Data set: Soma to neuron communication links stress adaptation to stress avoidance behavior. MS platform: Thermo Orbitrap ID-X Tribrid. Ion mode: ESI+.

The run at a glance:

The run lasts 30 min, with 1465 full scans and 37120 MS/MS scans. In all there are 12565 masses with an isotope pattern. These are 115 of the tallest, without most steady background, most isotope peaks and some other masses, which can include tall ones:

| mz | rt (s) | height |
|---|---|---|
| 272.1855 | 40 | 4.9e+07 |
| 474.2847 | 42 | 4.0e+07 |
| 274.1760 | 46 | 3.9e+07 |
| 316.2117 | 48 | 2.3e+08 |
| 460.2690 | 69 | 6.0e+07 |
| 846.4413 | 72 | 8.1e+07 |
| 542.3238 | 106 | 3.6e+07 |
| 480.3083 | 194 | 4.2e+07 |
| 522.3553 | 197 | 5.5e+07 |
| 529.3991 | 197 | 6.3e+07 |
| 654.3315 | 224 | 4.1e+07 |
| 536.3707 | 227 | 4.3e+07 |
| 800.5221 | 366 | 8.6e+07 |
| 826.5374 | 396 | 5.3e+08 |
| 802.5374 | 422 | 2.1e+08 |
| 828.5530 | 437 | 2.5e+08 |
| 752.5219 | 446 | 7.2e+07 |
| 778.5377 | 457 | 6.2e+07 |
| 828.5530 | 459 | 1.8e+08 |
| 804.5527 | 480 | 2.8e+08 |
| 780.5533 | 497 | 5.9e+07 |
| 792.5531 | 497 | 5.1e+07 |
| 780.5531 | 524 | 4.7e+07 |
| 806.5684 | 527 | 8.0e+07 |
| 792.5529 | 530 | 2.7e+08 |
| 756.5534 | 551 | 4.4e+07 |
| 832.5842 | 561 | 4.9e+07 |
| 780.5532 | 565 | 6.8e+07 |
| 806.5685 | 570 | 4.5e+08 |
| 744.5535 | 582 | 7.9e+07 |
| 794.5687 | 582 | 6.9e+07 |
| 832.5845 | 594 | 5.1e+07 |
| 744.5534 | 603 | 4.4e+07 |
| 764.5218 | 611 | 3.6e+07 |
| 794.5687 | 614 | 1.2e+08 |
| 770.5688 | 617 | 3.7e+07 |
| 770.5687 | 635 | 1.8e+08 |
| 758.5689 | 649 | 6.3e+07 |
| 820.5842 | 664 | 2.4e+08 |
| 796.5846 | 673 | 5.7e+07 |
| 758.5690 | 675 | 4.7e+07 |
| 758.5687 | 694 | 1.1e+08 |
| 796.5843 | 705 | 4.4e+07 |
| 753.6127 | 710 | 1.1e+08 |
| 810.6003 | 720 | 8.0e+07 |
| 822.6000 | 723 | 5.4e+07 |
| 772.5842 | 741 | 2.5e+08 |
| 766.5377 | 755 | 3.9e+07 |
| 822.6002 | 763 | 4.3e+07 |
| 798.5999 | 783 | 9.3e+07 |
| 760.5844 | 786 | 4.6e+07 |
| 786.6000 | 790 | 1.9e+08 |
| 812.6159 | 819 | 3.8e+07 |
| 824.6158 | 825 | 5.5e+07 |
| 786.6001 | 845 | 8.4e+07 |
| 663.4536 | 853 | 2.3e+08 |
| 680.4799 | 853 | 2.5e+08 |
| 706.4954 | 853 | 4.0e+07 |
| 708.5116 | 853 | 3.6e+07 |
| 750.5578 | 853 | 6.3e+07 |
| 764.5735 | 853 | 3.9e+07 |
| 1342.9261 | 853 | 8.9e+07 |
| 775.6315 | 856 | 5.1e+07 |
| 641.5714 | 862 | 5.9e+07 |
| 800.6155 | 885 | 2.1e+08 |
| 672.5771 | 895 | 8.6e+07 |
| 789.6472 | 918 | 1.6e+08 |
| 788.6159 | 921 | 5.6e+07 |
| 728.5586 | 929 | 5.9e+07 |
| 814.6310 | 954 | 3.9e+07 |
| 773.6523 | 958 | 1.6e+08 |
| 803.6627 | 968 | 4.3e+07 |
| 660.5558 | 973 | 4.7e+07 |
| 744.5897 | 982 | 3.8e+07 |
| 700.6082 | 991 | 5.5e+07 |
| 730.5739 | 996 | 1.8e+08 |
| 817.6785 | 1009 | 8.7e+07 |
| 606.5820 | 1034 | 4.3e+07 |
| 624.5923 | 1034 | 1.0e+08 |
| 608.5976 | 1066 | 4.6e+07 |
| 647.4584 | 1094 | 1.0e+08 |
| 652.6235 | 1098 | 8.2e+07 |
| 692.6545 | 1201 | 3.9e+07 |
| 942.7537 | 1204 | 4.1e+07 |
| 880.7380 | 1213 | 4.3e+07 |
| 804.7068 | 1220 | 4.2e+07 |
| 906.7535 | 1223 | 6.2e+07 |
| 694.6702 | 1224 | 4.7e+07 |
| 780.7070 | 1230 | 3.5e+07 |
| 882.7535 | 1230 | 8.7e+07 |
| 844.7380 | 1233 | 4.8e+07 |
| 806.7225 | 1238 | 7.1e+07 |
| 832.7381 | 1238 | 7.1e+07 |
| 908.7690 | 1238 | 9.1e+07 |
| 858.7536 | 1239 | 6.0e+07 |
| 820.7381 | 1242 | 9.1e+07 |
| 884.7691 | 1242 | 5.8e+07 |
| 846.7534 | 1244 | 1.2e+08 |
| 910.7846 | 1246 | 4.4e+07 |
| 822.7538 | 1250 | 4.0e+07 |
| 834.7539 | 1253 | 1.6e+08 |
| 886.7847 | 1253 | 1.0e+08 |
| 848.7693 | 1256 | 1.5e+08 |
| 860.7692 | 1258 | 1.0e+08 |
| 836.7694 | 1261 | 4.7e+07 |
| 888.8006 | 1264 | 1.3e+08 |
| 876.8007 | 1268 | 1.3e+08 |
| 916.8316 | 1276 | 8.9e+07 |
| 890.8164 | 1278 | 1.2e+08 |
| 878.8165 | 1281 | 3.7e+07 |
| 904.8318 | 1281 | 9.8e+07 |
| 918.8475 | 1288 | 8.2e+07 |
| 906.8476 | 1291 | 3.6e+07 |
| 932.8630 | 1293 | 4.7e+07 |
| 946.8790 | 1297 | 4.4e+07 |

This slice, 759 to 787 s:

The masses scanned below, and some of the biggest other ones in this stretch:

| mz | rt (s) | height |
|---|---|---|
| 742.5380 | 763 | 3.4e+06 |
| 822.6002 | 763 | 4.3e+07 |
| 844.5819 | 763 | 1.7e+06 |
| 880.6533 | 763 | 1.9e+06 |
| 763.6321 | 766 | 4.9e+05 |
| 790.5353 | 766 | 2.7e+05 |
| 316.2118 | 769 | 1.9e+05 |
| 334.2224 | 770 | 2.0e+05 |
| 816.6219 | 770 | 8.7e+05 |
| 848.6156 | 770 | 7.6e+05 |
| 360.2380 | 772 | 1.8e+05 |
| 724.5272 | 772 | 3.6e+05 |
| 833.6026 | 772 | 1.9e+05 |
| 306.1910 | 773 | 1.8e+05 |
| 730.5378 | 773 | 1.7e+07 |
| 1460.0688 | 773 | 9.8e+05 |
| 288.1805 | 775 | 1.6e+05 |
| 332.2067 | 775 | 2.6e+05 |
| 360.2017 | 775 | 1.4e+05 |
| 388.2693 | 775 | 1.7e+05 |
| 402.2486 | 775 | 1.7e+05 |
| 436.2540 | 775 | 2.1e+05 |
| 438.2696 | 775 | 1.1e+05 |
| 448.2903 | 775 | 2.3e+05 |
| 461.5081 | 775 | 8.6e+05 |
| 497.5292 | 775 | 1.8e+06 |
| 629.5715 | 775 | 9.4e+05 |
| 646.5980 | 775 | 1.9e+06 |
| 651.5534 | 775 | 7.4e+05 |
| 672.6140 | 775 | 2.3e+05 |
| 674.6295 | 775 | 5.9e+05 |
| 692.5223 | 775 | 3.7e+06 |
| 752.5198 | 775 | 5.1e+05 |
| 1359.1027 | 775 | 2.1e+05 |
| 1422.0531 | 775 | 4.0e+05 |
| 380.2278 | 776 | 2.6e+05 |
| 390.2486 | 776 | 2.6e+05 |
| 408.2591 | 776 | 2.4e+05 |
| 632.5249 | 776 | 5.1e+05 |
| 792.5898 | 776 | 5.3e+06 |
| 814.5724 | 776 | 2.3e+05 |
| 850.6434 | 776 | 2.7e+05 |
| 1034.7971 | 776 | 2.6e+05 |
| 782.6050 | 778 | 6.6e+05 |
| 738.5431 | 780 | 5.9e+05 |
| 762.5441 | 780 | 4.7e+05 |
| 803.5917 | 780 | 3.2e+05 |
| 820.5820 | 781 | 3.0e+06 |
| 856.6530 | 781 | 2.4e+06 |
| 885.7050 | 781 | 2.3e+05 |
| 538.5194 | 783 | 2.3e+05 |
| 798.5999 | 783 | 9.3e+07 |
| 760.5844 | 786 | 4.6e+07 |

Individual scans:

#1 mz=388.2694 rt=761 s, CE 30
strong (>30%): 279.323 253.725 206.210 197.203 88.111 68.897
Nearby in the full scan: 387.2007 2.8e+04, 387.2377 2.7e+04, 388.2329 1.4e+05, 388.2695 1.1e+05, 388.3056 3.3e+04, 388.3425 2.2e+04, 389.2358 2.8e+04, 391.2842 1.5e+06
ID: Ion formula probably C20H38NO6+. This ion alone may not settle the call. Much of the strong signal is not assigned to this ion. The spectrum may be mixed.

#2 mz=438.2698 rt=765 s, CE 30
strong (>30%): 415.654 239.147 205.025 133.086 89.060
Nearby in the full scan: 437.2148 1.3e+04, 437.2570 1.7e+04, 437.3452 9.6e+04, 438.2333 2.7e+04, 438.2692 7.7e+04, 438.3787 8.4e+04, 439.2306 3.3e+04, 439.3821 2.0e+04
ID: Ion formula probably C20H40NO9+. The call may need more than this one scan. The spectrum may be mixed.

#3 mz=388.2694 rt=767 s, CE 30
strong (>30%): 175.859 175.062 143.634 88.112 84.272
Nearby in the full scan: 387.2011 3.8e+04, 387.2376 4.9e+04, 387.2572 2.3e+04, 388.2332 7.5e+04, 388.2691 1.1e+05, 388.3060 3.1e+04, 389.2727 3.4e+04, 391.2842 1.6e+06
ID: Ion formula probably C20H38NO6+. This ion alone may not settle the call. The spectrum may be mixed.

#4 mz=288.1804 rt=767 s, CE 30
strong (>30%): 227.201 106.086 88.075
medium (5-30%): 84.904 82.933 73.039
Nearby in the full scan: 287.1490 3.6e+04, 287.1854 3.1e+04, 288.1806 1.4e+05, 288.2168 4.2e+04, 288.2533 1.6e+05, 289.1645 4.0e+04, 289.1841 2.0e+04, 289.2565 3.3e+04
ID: Composition C14H26NO5+; not identified further. A better scan would help confirm this. The spectrum may be mixed.

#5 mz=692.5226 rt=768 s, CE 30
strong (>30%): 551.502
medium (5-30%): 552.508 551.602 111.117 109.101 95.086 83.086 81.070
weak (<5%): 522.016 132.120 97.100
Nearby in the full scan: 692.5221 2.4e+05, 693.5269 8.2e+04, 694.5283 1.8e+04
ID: Level 3: PE 32:0 | C37H74NO8P | [M+H]+.

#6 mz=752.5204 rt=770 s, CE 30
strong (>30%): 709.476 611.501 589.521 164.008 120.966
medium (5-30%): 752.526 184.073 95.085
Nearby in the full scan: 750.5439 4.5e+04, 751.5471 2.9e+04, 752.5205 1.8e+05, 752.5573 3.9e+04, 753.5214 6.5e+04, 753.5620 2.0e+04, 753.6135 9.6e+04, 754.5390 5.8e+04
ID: Assigned product ions: 709.476 C38H71NaO8P+, 164.008 C2H8NNaO4P+. Composition C40H76NNaO8P+; not identified further. Likely class: Glycerophospholipids.

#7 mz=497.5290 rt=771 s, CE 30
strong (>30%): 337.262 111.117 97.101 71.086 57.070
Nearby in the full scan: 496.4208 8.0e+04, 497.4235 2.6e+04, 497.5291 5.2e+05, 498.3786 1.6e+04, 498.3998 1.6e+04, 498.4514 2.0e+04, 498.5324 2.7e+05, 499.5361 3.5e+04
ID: Assigned ions: 111.117 C8H15+, 97.101 C7H13+, 57.070 C4H9+. Level 4: C33H68O2 | [M+H]+.

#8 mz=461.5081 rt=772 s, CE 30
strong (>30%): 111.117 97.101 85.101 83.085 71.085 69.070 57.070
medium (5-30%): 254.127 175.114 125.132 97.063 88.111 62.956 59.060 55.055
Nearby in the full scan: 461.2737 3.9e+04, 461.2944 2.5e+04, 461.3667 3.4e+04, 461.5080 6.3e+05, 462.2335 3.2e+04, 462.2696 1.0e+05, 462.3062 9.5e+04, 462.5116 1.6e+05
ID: Level 4: C33H65+.

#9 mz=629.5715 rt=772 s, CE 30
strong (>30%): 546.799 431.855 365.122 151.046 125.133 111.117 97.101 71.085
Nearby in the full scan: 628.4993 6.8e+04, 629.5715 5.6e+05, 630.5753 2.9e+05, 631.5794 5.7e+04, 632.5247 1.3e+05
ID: Ion formula probably C38H77O6+. A better scan would help confirm this.

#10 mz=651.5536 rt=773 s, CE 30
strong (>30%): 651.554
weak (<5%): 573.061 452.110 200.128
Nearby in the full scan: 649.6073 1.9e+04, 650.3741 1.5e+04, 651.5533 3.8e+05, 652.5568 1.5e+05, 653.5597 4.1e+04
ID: Elutes with scan 9, and together they fit one molecule, C38H76O6, as [M+H]+ there and [M+Na]+ here. So this ion is probably C38H76NaO6+.

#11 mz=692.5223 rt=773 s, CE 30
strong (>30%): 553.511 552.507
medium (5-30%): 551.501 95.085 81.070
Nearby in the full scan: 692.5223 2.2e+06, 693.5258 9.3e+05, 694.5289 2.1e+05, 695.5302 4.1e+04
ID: Assigned product ions: 551.501 C35H67O4+, 95.085 C7H11+, 81.070 C6H9+. Composition C37H75NO8P+; not identified further. Likely class: Glycerophospholipids.

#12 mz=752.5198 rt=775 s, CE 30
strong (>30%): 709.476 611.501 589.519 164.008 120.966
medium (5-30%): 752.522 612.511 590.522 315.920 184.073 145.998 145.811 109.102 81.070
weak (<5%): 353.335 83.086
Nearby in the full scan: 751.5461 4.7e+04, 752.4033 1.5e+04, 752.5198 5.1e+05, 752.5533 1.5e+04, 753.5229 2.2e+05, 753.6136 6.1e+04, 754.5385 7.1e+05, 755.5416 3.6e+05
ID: Composition C40H76NNaO8P+; not identified further. Likely class: Glycerophospholipids.

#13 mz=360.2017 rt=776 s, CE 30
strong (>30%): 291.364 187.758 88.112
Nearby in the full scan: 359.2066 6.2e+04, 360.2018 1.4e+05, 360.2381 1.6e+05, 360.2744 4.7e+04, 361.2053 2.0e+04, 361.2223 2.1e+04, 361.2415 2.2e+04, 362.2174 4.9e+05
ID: Ion formula probably C17H30NO7+. This ion alone may not settle the call. The spectrum may be mixed.

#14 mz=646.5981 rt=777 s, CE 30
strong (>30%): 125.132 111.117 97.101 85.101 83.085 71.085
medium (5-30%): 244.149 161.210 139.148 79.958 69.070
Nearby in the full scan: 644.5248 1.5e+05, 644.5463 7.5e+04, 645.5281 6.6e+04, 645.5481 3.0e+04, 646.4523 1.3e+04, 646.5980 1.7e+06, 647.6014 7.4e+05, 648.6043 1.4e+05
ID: Comes out with scan 9, and together they fit one molecule, C38H76O6, as [M+H]+ there and [M+NH4]+ here. So this ion is probably C38H80NO6+.

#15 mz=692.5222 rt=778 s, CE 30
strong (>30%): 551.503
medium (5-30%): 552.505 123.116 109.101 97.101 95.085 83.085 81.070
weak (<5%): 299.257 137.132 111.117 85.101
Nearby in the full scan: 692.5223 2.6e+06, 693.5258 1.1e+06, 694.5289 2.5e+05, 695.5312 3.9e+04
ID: Fragments are those of a phosphatidylethanolamine. Mass fits PE 32:0, C37H74NO8P, as [M+H]+.

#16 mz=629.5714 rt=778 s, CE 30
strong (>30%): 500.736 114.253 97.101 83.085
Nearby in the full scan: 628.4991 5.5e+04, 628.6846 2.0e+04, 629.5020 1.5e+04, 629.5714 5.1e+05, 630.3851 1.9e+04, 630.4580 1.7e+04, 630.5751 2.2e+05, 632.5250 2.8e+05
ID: Ion formula probably C38H77O6+.

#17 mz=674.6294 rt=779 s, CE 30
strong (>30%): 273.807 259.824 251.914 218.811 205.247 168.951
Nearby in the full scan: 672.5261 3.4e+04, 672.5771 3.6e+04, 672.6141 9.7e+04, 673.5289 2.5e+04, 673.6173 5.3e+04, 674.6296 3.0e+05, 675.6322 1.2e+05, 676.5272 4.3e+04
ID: Reads as inorganic or metal-containing ion.

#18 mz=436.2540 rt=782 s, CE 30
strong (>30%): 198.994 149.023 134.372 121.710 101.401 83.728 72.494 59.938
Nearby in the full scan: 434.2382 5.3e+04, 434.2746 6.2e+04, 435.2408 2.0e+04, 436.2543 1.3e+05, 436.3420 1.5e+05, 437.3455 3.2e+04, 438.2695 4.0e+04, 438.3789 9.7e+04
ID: Ion formula probably C20H38NO9+. This ion alone may not settle the call. Much of the strong signal is not assigned to this ion. The spectrum may be mixed.

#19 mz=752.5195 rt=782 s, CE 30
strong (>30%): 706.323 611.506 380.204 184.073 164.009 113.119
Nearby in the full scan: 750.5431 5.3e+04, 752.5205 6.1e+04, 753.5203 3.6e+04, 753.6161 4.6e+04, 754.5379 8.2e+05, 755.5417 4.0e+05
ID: Ion formula probably C40H76NNaO8P+. A better scan would help confirm this.

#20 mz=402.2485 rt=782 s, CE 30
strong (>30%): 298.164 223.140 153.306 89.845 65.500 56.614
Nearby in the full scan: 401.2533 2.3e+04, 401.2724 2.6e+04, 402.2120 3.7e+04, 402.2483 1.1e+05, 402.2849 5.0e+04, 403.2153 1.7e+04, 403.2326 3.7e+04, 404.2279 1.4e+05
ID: Ion formula probably C20H36NO7+. This ion alone may not settle the call. Much of the strong signal is not assigned to this ion.

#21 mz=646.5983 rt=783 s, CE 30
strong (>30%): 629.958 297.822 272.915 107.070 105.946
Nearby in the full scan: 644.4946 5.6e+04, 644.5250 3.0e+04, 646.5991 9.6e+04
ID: Appears at about the same time as scan 9, and the two masses fit one molecule, C38H76O6, as [M+H]+ there and [M+NH4]+ here. Without that clue: Reads as inorganic or metal-containing ion.

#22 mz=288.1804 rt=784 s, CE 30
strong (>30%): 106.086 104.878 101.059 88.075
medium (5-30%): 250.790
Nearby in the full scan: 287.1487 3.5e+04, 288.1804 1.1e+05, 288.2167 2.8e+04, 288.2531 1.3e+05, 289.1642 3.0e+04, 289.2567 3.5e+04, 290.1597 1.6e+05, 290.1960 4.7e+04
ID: Ion formula probably C14H26NO5+. The spectrum may be mixed.

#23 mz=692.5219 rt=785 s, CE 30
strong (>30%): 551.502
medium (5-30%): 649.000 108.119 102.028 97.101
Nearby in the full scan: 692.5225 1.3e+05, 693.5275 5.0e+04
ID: Assigned ions: 551.502 C35H67O4+, 97.101 C7H13+. phosphatidylethanolamine; PE 32:0; C37H74NO8P; [M+H]+.

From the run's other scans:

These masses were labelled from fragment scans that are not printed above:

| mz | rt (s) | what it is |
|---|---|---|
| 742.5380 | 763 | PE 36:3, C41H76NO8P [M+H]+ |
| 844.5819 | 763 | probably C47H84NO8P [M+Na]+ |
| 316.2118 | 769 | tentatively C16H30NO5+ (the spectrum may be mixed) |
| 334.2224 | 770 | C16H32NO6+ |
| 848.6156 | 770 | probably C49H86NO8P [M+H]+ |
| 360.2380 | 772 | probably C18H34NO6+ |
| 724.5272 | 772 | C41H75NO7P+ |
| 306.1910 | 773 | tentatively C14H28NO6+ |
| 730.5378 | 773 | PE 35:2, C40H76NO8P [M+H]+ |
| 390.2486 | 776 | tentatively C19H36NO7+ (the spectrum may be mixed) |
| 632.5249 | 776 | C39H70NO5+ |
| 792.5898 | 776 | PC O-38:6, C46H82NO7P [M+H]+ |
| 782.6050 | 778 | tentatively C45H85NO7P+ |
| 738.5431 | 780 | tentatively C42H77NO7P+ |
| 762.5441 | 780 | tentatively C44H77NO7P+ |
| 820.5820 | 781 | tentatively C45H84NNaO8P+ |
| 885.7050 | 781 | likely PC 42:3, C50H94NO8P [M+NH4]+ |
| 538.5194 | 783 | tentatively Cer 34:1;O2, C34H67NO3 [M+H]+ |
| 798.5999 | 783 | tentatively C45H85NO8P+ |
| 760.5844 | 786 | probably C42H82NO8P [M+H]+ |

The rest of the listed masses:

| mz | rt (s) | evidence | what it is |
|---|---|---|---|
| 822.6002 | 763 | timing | probably [M+H]+ of the molecule that gives 844.5819 (C47H84NO8P) |
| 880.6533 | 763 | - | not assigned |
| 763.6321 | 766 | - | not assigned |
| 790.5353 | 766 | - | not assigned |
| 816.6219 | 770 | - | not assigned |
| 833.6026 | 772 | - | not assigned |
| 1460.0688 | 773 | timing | probably [2M+H]+ of the molecule that gives 730.5378 (PE 35:2) |
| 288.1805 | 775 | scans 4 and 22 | probably C14H26NO5+ (the spectrum may be mixed) |
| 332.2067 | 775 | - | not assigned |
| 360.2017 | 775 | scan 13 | tentatively C17H30NO7+ (the spectrum may be mixed) |
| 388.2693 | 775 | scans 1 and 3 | tentatively C20H38NO6+ (the spectrum may be mixed) |
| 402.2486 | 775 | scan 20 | tentatively C20H36NO7+ (the spectrum may be mixed) |
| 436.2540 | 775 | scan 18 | tentatively C20H38NO9+ (the spectrum may be mixed) |
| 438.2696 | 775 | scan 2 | tentatively C20H40NO9+ (the spectrum may be mixed) |
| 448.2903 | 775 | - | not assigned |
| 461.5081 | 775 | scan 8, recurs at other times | C33H65+ (perhaps background, or a peak's tail) |
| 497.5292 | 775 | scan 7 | probably C33H68O2 [M+H]+ |
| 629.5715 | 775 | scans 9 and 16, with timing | probably [M+H]+ of the molecule that gives 646.5980 (tentatively C38H76O6) |
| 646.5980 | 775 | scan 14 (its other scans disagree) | tentatively C38H80NO6+, which with 629.5715 and 651.5534 fits [M+NH4]+ of C38H76O6 |
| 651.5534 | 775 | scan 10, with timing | probably [M+Na]+ of the molecule that gives 646.5980 (tentatively C38H76O6) |
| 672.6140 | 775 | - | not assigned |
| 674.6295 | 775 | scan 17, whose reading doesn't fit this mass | not assigned |
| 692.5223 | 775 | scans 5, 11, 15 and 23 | PE 32:0, C37H74NO8P [M+H]+ |
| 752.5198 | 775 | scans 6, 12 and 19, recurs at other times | C40H76NNaO8P+ (perhaps background, or a peak's tail) |
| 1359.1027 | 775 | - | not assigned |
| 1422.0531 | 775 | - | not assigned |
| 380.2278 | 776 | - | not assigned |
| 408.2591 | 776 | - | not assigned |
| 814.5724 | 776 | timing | probably [M+Na]+ of the molecule that gives 792.5898 (PC O-38:6) |
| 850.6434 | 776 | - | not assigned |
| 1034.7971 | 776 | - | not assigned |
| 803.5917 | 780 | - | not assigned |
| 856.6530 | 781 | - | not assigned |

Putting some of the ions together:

- At 763 s, 2 masses probably come from one molecule, C47H84NO8P: 844.5819 [M+Na]+ and 822.6002 [M+H]+.
- At 773 s, 2 masses probably come from one molecule, PE 35:2 (C40H76NO8P): 730.5378 [M+H]+ and 1460.0688 [2M+H]+.
- At 775 s, 3 masses probably come from one molecule, C38H76O6: 646.5980 [M+NH4]+, 629.5715 [M+H]+ and 651.5534 [M+Na]+.
- At 776 s, 2 masses probably come from one molecule, PC O-38:6 (C46H82NO7P): 792.5898 [M+H]+ and 814.5724 [M+Na]+.